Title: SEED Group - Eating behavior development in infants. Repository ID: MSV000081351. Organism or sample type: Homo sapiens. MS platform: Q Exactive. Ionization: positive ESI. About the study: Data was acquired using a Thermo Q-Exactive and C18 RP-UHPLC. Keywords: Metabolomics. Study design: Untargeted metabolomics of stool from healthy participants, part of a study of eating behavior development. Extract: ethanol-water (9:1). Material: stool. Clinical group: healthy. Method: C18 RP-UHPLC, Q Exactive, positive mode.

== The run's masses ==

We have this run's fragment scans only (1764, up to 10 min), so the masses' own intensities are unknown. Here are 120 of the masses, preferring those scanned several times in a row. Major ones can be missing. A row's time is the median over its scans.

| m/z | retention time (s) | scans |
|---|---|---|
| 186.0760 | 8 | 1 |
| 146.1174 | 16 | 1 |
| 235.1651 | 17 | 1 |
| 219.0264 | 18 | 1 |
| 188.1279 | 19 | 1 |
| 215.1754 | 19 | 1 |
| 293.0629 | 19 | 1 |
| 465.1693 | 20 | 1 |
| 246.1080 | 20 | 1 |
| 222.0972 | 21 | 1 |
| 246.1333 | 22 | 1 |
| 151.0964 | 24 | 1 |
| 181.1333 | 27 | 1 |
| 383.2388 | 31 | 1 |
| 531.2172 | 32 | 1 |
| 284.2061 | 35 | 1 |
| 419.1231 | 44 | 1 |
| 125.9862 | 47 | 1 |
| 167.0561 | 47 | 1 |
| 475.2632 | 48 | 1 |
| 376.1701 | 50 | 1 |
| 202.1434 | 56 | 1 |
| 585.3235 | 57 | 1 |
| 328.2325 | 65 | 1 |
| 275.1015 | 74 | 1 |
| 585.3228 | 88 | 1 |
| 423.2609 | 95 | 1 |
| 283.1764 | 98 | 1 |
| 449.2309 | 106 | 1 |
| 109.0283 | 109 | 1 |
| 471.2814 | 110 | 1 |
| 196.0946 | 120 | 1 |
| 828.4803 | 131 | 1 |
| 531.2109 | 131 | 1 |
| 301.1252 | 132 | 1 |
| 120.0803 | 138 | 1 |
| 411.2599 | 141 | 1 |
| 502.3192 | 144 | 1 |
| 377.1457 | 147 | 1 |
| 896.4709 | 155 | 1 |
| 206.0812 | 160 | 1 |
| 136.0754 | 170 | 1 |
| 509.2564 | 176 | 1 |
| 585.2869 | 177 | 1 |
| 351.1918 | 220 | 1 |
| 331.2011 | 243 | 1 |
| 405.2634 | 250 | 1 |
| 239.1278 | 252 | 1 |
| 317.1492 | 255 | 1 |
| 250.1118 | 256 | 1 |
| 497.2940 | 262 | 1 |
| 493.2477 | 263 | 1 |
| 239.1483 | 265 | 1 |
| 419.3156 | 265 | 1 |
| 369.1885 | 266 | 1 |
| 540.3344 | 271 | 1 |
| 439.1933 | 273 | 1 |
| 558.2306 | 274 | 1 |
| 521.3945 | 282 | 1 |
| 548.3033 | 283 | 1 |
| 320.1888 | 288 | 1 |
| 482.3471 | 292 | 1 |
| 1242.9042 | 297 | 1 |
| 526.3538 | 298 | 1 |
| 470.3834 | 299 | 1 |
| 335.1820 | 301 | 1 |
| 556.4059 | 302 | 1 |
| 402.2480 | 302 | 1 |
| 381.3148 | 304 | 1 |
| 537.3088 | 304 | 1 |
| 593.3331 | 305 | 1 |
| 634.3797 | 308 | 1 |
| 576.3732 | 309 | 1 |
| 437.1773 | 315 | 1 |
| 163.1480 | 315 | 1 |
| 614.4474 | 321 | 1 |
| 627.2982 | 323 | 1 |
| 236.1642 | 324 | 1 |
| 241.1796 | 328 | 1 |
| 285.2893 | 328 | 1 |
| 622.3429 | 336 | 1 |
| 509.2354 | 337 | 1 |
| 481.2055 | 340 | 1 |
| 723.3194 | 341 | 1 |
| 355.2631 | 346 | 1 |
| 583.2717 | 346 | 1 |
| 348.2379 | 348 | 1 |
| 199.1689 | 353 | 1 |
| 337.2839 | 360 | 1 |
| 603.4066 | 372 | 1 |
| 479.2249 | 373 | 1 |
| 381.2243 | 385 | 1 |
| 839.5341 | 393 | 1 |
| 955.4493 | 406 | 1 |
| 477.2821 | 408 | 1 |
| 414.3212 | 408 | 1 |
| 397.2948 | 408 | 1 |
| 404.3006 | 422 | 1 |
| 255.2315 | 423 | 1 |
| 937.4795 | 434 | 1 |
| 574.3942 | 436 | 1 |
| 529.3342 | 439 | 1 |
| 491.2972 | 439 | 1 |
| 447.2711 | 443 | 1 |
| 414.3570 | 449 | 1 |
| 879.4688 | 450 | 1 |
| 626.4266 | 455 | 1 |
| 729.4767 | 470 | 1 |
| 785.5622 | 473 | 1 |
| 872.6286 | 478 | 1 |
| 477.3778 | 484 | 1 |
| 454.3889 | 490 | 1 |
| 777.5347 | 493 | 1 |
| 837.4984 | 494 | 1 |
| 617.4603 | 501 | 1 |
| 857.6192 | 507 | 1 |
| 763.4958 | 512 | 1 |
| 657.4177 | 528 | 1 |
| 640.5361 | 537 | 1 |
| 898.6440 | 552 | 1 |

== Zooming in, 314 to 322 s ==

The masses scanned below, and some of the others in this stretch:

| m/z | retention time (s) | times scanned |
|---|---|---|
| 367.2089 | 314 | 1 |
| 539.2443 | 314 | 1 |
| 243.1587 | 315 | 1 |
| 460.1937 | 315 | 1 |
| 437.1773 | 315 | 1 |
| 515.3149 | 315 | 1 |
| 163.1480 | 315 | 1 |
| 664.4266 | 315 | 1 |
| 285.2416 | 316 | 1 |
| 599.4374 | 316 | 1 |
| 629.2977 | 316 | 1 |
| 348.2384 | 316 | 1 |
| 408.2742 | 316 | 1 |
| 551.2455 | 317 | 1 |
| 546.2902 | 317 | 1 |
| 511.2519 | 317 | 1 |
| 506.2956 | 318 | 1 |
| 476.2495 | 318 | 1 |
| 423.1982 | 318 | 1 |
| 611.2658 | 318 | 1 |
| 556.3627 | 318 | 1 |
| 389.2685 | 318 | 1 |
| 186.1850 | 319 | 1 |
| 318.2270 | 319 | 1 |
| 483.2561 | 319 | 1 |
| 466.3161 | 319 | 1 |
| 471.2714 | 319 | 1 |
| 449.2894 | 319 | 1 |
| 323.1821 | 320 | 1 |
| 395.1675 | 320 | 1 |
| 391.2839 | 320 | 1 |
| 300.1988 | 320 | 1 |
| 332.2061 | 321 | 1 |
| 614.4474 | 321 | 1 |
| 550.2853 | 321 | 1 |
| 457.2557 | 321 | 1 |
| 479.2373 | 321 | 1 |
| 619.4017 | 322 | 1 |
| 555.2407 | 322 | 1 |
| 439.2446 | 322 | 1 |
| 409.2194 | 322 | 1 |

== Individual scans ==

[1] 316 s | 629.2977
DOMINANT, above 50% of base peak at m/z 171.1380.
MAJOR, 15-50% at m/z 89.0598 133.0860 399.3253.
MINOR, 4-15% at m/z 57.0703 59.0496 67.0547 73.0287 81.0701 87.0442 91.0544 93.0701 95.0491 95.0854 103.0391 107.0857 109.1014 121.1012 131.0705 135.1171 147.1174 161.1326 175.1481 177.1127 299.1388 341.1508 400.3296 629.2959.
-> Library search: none. No confident formula. Small ions: 171.1380 C10H19O2+, 161.1326 C12H17+, 135.1171 C10H15+, 131.0705 C6H11O3+, 121.1012 C9H13+, 109.1014 C8H13+, 107.0857 C8H11+, 95.0854 C7H11+, 95.0491 C6H7O+, 93.0701 C7H9+, 89.0598 C4H9O2+, 87.0442 C4H7O2+, 81.0701 C6H9+, 67.0547 C5H7+, 59.0496 C3H7O+, 57.0703 C4H9+.

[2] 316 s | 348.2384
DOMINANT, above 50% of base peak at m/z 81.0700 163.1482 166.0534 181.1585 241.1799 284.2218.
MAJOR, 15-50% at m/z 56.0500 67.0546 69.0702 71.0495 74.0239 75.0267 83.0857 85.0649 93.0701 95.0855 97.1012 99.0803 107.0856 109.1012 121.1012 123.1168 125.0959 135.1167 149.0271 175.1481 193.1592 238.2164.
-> Best ion formula, uncertain: C17H34NO6+. (p = 0.81).
Peaks: 67.0546: C5H7+; 69.0702: C5H9+; 71.0495: C4H7O+; 81.0700: C6H9+; 83.0857: C6H11+; 85.0649: C5H9O+; 93.0701: C7H9+; 95.0855: C7H11+; 97.1012: C7H13+; 99.0803: C6H11O+; 107.0856: C8H11+; 109.1012: C8H13+; 121.1012: C9H13+; 123.1168: C9H15+; 125.0959: C8H13O+; 135.1167: C10H15+; 163.1482: C12H19+; 175.1481: C13H19+; 181.1585: C12H21O+; 238.2164: C15H28NO+; 241.1799: C14H25O3+; 284.2218: C16H30NO3+

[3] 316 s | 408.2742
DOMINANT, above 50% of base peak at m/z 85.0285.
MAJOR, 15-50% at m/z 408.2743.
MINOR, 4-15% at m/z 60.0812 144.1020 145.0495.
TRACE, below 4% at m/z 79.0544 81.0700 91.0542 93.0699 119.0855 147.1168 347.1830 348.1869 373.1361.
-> [M+H]+ of CAR 16:4;O, C23H37NO5 (rule-based lipid annotation). The places of the oxygens and of any double bond are not determined.
Peaks: 60.0812: C3H10N+; 85.0285: C4H5O2+; 144.1020: C7H14NO2+; 145.0495: C6H9O4+; 408.2743: precursor

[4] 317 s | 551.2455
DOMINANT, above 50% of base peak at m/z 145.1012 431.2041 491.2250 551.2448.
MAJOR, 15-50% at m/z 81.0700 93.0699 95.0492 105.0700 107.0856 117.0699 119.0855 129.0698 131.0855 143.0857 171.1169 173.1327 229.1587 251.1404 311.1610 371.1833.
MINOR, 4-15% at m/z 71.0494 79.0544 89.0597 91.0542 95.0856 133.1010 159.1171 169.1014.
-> C26H40NaO11+; most likely C26H40O11 as [M+Na]+. No structure assigned. (p = 0.99).
Peaks: 71.0494: C4H7O+; 79.0544: C6H7+; 81.0700: C6H9+; 89.0597: C4H9O2+; 91.0542: C7H7+; 93.0699: C7H9+; 95.0492: C6H7O+; 95.0856: C7H11+; 105.0700: C8H9+; 107.0856: C8H11+; 117.0699: C9H9+; 119.0855: C9H11+; 129.0698: C10H9+; 131.0855: C10H11+; 143.0857: C11H11+; 145.1012: C11H13+; 159.1171: C12H15+; 169.1014: C13H13+; 171.1169: C13H15+; 173.1327: C13H17+; 229.1587: C16H21O+; 251.1404: C16H20NaO+; 311.1610: C18H24NaO3+; 371.1833: C20H28NaO5+; 431.2041: C22H32NaO7+; 491.2250: C24H36NaO9+; 551.2448: precursor

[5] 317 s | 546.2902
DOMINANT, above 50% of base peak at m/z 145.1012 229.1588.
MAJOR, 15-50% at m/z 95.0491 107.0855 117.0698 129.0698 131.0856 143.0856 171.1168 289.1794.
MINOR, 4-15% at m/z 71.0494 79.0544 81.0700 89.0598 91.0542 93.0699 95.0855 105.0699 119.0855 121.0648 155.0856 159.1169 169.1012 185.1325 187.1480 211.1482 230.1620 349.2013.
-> Comes out with scan 4, and together they fit one molecule, C26H40O11, as [M+Na]+ there and [M+NH4]+ here. So this ion is probably C26H44NO11+.
Peaks: 71.0494: C4H7O+; 79.0544: C6H7+; 81.0700: C6H9+; 89.0598: C4H9O2+; 91.0542: C7H7+; 93.0699: C7H9+; 95.0491: C6H7O+; 95.0855: C7H11+; 105.0699: C8H9+; 107.0855: C8H11+; 117.0698: C9H9+; 119.0855: C9H11+; 121.0648: C8H9O+; 129.0698: C10H9+; 131.0856: C10H11+; 143.0856: C11H11+; 145.1012: C11H13+; 155.0856: C12H11+; 159.1169: C12H15+; 169.1012: C13H13+; 171.1168: C13H15+; 185.1325: C14H17+; 187.1480: C14H19+; 211.1482: C16H19+; 229.1588: C16H21O+; 289.1794: C18H25O3+; 349.2013: C20H29O5+

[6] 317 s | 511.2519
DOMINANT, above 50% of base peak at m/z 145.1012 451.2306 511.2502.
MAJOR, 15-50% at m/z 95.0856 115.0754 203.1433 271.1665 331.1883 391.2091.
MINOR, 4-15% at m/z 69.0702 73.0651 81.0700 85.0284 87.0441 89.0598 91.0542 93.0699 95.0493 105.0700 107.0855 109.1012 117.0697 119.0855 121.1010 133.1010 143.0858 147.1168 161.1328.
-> [M+Na]+ of C24H40O10; a weak lead is (4,6,8,10-tetraacetyloxy-7-propylundecan-2-yl) acetate, CCCC(C(CC(C)OC(C)=O)OC(C)=O)C(CC(CC(C)OC(C)=O)OC(C)=O)OC(C)=O or something close to it. (p = 0.50).
Peaks: 69.0702: C5H9+; 73.0651: C4H9O+; 81.0700: C6H9+; 85.0284: C4H5O2+; 87.0441: C4H7O2+; 89.0598: C4H9O2+; 91.0542: C7H7+; 93.0699: C7H9+; 95.0493: C6H7O+; 95.0856: C7H11+; 105.0700: C8H9+; 107.0855: C8H11+; 109.1012: C8H13+; 115.0754: C6H11O2+; 117.0697: C9H9+; 119.0855: C9H11+; 121.1010: C9H13+; 143.0858: C11H11+; 145.1012: C11H13+; 147.1168: C11H15+; 161.1328: C12H17+; 203.1433: C14H19O+; 271.1665: C16H24NaO2+; 331.1883: C18H28NaO4+; 391.2091: C20H32NaO6+; 451.2306: C22H36NaO8+; 511.2502: precursor
Chance of each structure for C24H40O10 [M+Na]+: (4,6,8,10-tetraacetyloxy-7-propylundecan-2-yl) acetate, CCCC(C(CC(C)OC(C)=O)OC(C)=O)C(CC(CC(C)OC(C)=O)OC(C)=O)OC(C)=O (0.11); none of these (0.89)

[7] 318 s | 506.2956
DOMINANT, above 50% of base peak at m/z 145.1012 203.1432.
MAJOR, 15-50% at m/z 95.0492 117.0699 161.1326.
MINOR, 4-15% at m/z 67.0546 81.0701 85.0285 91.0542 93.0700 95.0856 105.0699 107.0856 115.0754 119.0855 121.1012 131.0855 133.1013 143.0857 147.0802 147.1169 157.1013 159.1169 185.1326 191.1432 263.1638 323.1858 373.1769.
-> Elutes with scan 6, and the two masses fit one molecule, C24H40O10, as [M+Na]+ there and [M+NH4]+ here. So this ion is probably C24H44NO10+.
Peaks: 67.0546: C5H7+; 81.0701: C6H9+; 85.0285: C4H5O2+; 91.0542: C7H7+; 93.0700: C7H9+; 95.0492: C6H7O+; 95.0856: C7H11+; 105.0699: C8H9+; 107.0856: C8H11+; 115.0754: C6H11O2+; 117.0699: C9H9+; 119.0855: C9H11+; 121.1012: C9H13+; 131.0855: C10H11+; 143.0857: C11H11+; 145.1012: C11H13+; 147.0802: C10H11O+; 147.1169: C11H15+; 157.1013: C12H13+; 159.1169: C12H15+; 161.1326: C12H17+; 185.1326: C14H17+; 191.1432: C13H19O+; 203.1432: C14H19O+; 263.1638: C16H23O3+

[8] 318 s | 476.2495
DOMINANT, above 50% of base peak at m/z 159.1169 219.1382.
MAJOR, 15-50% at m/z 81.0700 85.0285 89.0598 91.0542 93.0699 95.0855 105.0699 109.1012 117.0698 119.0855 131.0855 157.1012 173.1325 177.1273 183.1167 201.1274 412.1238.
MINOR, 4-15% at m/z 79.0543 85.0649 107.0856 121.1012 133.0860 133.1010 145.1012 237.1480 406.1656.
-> C22H38NO10+; most likely C22H34O10 as [M+NH4]+. No structure assigned. (p = 0.97).
Peaks: 79.0543: C6H7+; 81.0700: C6H9+; 85.0285: C4H5O2+; 85.0649: C5H9O+; 89.0598: C4H9O2+; 91.0542: C7H7+; 93.0699: C7H9+; 95.0855: C7H11+; 105.0699: C8H9+; 107.0856: C8H11+; 109.1012: C8H13+; 117.0698: C9H9+; 119.0855: C9H11+; 121.1012: C9H13+; 131.0855: C10H11+; 145.1012: C11H13+; 157.1012: C12H13+; 159.1169: C12H15+; 173.1325: C13H17+; 177.1273: C12H17O+; 183.1167: C14H15+; 201.1274: C14H17O+; 219.1382: C14H19O2+; 237.1480: C14H21O3+

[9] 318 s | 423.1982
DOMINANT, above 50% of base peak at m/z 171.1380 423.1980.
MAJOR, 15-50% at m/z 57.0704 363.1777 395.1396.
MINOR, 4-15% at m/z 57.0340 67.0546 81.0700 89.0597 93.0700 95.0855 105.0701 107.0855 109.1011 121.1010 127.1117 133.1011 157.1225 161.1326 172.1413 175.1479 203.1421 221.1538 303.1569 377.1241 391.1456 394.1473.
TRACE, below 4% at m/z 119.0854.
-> Best ion formula, uncertain: C20H32NaO8+. (p = 0.51).
Peaks: 57.0340: C3H5O+; 57.0704: C4H9+; 67.0546: C5H7+; 81.0700: C6H9+; 89.0597: C4H9O2+; 93.0700: C7H9+; 95.0855: C7H11+; 105.0701: C8H9+; 107.0855: C8H11+; 109.1011: C8H13+; 121.1010: C9H13+; 127.1117: C8H15O+; 157.1225: C9H17O2+; 161.1326: C12H17+; 171.1380: C10H19O2+; 175.1479: C13H19+; 203.1421: C14H19O+; 221.1538: C14H21O2+; 303.1569: C16H24NaO4+; 363.1777: C18H28NaO6+; 423.1980: precursor

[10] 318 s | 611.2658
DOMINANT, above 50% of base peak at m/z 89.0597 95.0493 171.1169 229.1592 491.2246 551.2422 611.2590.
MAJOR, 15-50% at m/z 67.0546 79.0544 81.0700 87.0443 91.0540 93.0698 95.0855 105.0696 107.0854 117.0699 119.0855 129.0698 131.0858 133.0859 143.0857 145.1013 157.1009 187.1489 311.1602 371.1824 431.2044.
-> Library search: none. Tentative formulas, best first: C25H43N2O15+, score 0.59. Assuming C25H43N2O15+: fragments: 551.2422 C23H39N2O13+, 491.2246 C21H35N2O11+, 431.2044 C24H31O7+, 371.1824 C17H27N2O7+, 311.1602 C15H23N2O5+, 229.1592 C16H21O+, 187.1489 C14H19+, 171.1169 C13H15+, 157.1009 C12H13+, 145.1013 C11H13+, 143.0857 C11H11+, 131.0858 C10H11+, 129.0698 C10H9+, 119.0855 C9H11+, 117.0699 C9H9+, 107.0854 C8H11+, 105.0696 C8H9+, 95.0855 C7H11+, 95.0493 C6H7O+, 93.0698 C7H9+, 91.0540 C7H7+, 89.0597 C4H9O2+, 87.0443 C4H7O2+, 81.0700 C6H9+, 79.0544 C6H7+, 67.0546 C5H7+. Precursor loses C6H12O6 to 431.2044.

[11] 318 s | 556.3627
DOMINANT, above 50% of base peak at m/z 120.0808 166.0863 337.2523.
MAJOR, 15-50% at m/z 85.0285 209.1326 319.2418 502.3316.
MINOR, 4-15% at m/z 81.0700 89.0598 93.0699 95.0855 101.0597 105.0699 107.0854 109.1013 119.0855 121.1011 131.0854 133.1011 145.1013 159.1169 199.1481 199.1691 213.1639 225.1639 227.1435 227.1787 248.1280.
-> [M+H]+ of Phe-CA (C33H49NO6); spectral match. CC(CCC(=O)NC(Cc1ccccc1)C(=O)O)C1CCC2C3C(O)CC4CC(O)CCC4(C)C3CC(O)C12C.
Peaks: 81.0700: C6H9+; 93.0699: C7H9+; 95.0855: C7H11+; 105.0699: C8H9+; 107.0854: C8H11+; 109.1013: C8H13+; 119.0855: C9H11+; 120.0808: C8H10N+ phenylalanine immonium; 121.1011: C9H13+; 131.0854: C10H11+; 145.1013: C11H13+; 159.1169: C12H15+; 166.0863: C9H12NO2+; 199.1481: C15H19+; 209.1326: C16H17+; 213.1639: C16H21+; 225.1639: C17H21+; 227.1435: C16H19O+; 227.1787: C17H23+; 248.1280: C14H18NO3+; 319.2418: C24H31+; 337.2523: C24H33O+; 502.3316: C33H44NO3+

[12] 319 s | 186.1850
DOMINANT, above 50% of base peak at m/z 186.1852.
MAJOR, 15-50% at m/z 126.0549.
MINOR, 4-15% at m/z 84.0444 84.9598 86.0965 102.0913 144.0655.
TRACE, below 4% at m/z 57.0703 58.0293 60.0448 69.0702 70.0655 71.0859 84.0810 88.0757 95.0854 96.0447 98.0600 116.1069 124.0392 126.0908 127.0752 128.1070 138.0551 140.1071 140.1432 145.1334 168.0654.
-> Best ion formula, uncertain: C11H24NO+.

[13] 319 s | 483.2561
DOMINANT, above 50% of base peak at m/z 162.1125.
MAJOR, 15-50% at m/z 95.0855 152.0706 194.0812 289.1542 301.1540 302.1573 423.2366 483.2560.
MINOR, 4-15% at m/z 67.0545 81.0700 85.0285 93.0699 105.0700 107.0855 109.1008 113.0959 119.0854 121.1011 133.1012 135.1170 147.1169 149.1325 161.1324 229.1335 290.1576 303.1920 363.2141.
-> Best ion formula, uncertain: C23H40NaO9+. Another ion of the same compound would help confirm this. Some main peaks are unassigned, so the spectrum may be mixed.

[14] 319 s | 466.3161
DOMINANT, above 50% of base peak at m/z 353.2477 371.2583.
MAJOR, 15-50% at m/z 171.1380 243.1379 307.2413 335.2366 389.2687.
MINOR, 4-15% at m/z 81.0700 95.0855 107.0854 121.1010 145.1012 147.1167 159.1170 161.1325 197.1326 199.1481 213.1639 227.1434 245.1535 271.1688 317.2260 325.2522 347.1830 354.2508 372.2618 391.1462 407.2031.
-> C26H44NO6+; most likely C26H40O6 as [M+NH4]+. No structure assigned. (p = 0.94). Class: Steroids and steroid derivatives.
Peaks: 81.0700: C6H9+; 95.0855: C7H11+; 107.0854: C8H11+; 121.1010: C9H13+; 145.1012: C11H13+; 147.1167: C11H15+; 159.1170: C12H15+; 161.1325: C12H17+; 171.1380: C10H19O2+; 197.1326: C15H17+; 199.1481: C15H19+; 213.1639: C16H21+; 227.1434: C16H19O+; 243.1379: C16H19O2+; 245.1535: C16H21O2+; 307.2413: C23H31+; 317.2260: C24H29+; 325.2522: C23H33O+; 335.2366: C24H31O+; 353.2477: C24H33O2+; 371.2583: C24H35O3+; 389.2687: C24H37O4+
Chance of each structure for C26H40O6 [M+NH4]+: CC(=O)OC1CC2CC(O)CCC2(C)C2CC(=O)C3(C)C(C(C)CCC(=O)O)CCC3C12 (0.09); CC(CCC(=O)OCCO)C1CCC2C3C(=O)CC4CC(O)CCC4(C)C3CC(=O)C12C (0.06); none of these (0.85)

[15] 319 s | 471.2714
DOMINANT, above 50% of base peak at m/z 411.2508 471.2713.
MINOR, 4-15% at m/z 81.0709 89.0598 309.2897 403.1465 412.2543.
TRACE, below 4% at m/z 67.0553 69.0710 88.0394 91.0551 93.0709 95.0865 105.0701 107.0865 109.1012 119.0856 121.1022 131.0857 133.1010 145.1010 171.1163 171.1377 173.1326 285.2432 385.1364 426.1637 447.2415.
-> Elutes with scan 14, and the two masses fit one molecule, C26H40O6, as [M+NH4]+ there and [M+Na]+ here. So this ion is probably C26H40NaO6+.
Peaks: 285.2432: C17H33O3+; 411.2508: C24H36NaO4+; 471.2713: precursor

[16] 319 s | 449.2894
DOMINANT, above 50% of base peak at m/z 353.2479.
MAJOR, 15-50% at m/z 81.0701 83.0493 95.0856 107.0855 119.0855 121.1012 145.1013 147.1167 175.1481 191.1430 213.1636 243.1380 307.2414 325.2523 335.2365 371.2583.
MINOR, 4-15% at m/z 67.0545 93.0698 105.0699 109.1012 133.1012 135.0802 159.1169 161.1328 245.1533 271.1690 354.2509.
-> Appears at about the same time as scan 14, and together they fit one molecule, C26H40O6, as [M+NH4]+ there and [M+H]+ here. So this ion is probably C26H41O6+.
Peaks: 81.0701: C6H9+; 93.0698: C7H9+; 95.0856: C7H11+; 105.0699: C8H9+; 107.0855: C8H11+; 109.1012: C8H13+; 119.0855: C9H11+; 121.1012: C9H13+; 135.0802: C9H11O+; 145.1013: C11H13+; 147.1167: C11H15+; 159.1169: C12H15+; 161.1328: C12H17+; 213.1636: C16H21+; 243.1380: C16H19O2+; 245.1533: C16H21O2+; 271.1690: C18H23O2+; 307.2414: C23H31+; 325.2523: C23H33O+; 335.2365: C24H31O+; 353.2479: C24H33O2+; 371.2583: C24H35O3+

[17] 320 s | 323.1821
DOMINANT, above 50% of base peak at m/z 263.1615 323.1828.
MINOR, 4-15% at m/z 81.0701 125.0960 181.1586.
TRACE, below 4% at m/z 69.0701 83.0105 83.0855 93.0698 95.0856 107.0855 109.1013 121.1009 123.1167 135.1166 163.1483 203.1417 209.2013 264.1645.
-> C16H28NaO5+; most likely C16H28O5 as [M+Na]+. No structure assigned. (p = 0.76).
Peaks: 81.0701: C6H9+; 83.0105: C2H4NaO2+; 95.0856: C7H11+; 125.0960: C8H13O+; 163.1483: C12H19+; 181.1586: C12H21O+; 263.1615: C14H24NaO3+; 323.1828: precursor

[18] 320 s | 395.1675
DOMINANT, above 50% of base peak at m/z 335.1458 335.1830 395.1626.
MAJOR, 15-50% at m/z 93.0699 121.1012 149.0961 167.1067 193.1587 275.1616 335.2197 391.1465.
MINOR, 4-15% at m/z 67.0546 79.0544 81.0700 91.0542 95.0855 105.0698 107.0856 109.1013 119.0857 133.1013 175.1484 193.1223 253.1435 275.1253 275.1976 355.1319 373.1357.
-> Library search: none. Tentative formulas, best first: C18H28NaO8+, score 0.21. Precursor loses C2H4O2 to 335.1458. Small ions: 149.0961 C10H13O+, 121.1012 C9H13+, 119.0857 C9H11+, 109.1013 C8H13+, 107.0856 C8H11+, 105.0698 C8H9+, 95.0855 C7H11+, 93.0699 C7H9+, 91.0542 C7H7+, 81.0700 C6H9+, 79.0544 C6H7+, 67.0546 C5H7+.

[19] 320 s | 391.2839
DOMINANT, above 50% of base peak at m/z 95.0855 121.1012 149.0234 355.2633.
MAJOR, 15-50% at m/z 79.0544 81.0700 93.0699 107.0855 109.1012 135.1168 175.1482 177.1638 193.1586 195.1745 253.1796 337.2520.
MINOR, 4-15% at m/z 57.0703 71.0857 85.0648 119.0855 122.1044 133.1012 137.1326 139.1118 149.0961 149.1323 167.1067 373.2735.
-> Ion formula C24H39O4+; adduct and structure open. (p = 0.99).
Peaks: 57.0703: C4H9+; 71.0857: C5H11+; 79.0544: C6H7+; 81.0700: C6H9+; 85.0648: C5H9O+; 93.0699: C7H9+; 95.0855: C7H11+; 107.0855: C8H11+; 109.1012: C8H13+; 119.0855: C9H11+; 121.1012: C9H13+; 135.1168: C10H15+; 137.1326: C10H17+; 139.1118: C9H15O+; 149.0234: C8H5O3+; 149.0961: C10H13O+; 149.1323: C11H17+; 167.1067: C10H15O2+; 175.1482: C13H19+; 177.1638: C13H21+; 193.1586: C13H21O+; 195.1745: C13H23O+; 253.1796: C15H25O3+; 337.2520: C24H33O+; 355.2633: C24H35O2+; 373.2735: C24H37O3+

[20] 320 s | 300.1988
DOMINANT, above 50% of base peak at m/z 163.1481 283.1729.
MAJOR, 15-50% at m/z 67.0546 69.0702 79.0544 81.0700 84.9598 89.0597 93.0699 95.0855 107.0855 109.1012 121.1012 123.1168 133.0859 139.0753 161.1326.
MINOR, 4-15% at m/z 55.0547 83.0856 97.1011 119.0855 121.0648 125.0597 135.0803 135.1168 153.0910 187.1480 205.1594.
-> Ion formula C16H30NO2S+; adduct and structure open. (p = 0.93).
Peaks: 55.0547: C4H7+; 67.0546: C5H7+; 69.0702: C5H9+; 79.0544: C6H7+; 81.0700: C6H9+; 83.0856: C6H11+; 93.0699: C7H9+; 95.0855: C7H11+; 97.1011: C7H13+; 107.0855: C8H11+; 109.1012: C8H13+; 119.0855: C9H11+; 121.0648: C8H9O+; 121.1012: C9H13+; 123.1168: C9H15+; 125.0597: C7H9O2+; 135.0803: C9H11O+; 135.1168: C10H15+; 139.0753: C8H11O2+; 153.0910: C9H13O2+; 161.1326: C12H17+; 163.1481: C12H19+; 187.1480: C14H19+; 205.1594: C14H21O+; 283.1729: C16H27O2S+

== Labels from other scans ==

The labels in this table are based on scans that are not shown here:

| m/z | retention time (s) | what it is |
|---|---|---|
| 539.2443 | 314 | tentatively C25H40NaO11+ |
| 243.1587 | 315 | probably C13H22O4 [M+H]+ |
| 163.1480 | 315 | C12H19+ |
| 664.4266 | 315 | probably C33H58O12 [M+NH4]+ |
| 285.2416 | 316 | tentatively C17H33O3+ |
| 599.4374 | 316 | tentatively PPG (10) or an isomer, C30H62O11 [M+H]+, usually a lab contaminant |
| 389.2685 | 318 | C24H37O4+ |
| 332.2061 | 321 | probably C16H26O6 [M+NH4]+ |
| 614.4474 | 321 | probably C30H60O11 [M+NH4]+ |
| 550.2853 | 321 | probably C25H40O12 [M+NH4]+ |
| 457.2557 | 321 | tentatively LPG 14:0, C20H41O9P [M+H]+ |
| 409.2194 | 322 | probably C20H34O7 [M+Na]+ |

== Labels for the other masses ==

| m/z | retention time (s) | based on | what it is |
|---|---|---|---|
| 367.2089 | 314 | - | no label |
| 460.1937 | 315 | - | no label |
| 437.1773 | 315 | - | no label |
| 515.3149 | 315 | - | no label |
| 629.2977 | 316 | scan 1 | no label |
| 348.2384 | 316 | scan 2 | tentatively C17H34NO6+ |
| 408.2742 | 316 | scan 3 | CAR 16:4;O, C23H37NO5 [M+H]+ |
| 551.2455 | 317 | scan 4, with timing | probably [M+Na]+ of the molecule that gives 546.2902 (C26H40O11) |
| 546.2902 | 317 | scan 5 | probably C26H40O11 [M+NH4]+ |
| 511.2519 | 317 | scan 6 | tentatively (4,6,8,10-tetraacetyloxy-7-propylundecan-2-yl) acetate or an isomer, C24H40O10 [M+Na]+ |
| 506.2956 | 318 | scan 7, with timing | probably [M+NH4]+ of the molecule that gives 511.2519 (C24H40O10) |
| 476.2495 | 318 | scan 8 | probably C22H34O10 [M+NH4]+ |
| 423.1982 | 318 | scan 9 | tentatively C20H32NaO8+ |
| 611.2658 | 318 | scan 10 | no label |
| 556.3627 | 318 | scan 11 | putatively Phe-CA, C33H49NO6 [M+H]+ |
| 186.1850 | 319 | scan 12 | tentatively C11H24NO+ |
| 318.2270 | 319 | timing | probably [M+NH4]+ of the molecule that gives 323.1821 (C16H28O5) |
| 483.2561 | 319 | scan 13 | tentatively C23H40NaO9+ (the spectrum may be mixed) |
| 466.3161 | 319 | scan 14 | probably C26H40O6 [M+NH4]+ |
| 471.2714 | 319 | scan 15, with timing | probably [M+Na]+ of the molecule that gives 466.3161 (C26H40O6) |
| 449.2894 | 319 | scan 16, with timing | probably [M+H]+ of the molecule that gives 466.3161 (C26H40O6) |
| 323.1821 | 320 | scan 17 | probably C16H28O5 [M+Na]+ |
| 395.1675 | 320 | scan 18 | no label |
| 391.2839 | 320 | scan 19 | C24H39O4+ |
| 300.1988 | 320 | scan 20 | C16H30NO2S+ |
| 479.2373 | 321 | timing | probably [M+Na]+ of the molecule that gives 457.2557 (tentatively LPG 14:0) |
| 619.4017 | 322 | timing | probably [M+Na]+ of the molecule that gives 614.4474 (C30H60O11) |
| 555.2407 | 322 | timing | probably [M+Na]+ of the molecule that gives 550.2853 (C25H40O12) |
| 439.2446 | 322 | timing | probably [M+H-H2O]+ of the molecule that gives 457.2557 (tentatively LPG 14:0) |

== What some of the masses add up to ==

- At 317 s, 2 masses probably come from one molecule, C26H40O11: 546.2902 [M+NH4]+ and 551.2455 [M+Na]+.
- At 317 s, 2 masses probably come from one molecule, tentatively (4,6,8,10-tetraacetyloxy-7-propylundecan-2-yl) acetate or an isomer (C24H40O10): 511.2519 [M+Na]+ and 506.2956 [M+NH4]+.
- At 319 s, 3 masses probably come from one molecule, C26H40O6: 466.3161 [M+NH4]+, 449.2894 [M+H]+ and 471.2714 [M+Na]+.
- At 320 s, 2 masses probably come from one molecule, C16H28O5: 323.1821 [M+Na]+ and 318.2270 [M+NH4]+.
- At 321 s, 2 masses probably come from one molecule, C30H60O11: 614.4474 [M+NH4]+ and 619.4017 [M+Na]+.
- At 321 s, 2 masses probably come from one molecule, C25H40O12: 550.2853 [M+NH4]+ and 555.2407 [M+Na]+.
- At 321 s, 3 masses probably come from one molecule, tentatively LPG 14:0 (C20H41O9P): 457.2557 [M+H]+, 479.2373 [M+Na]+ and 439.2446 [M+H-H2O]+.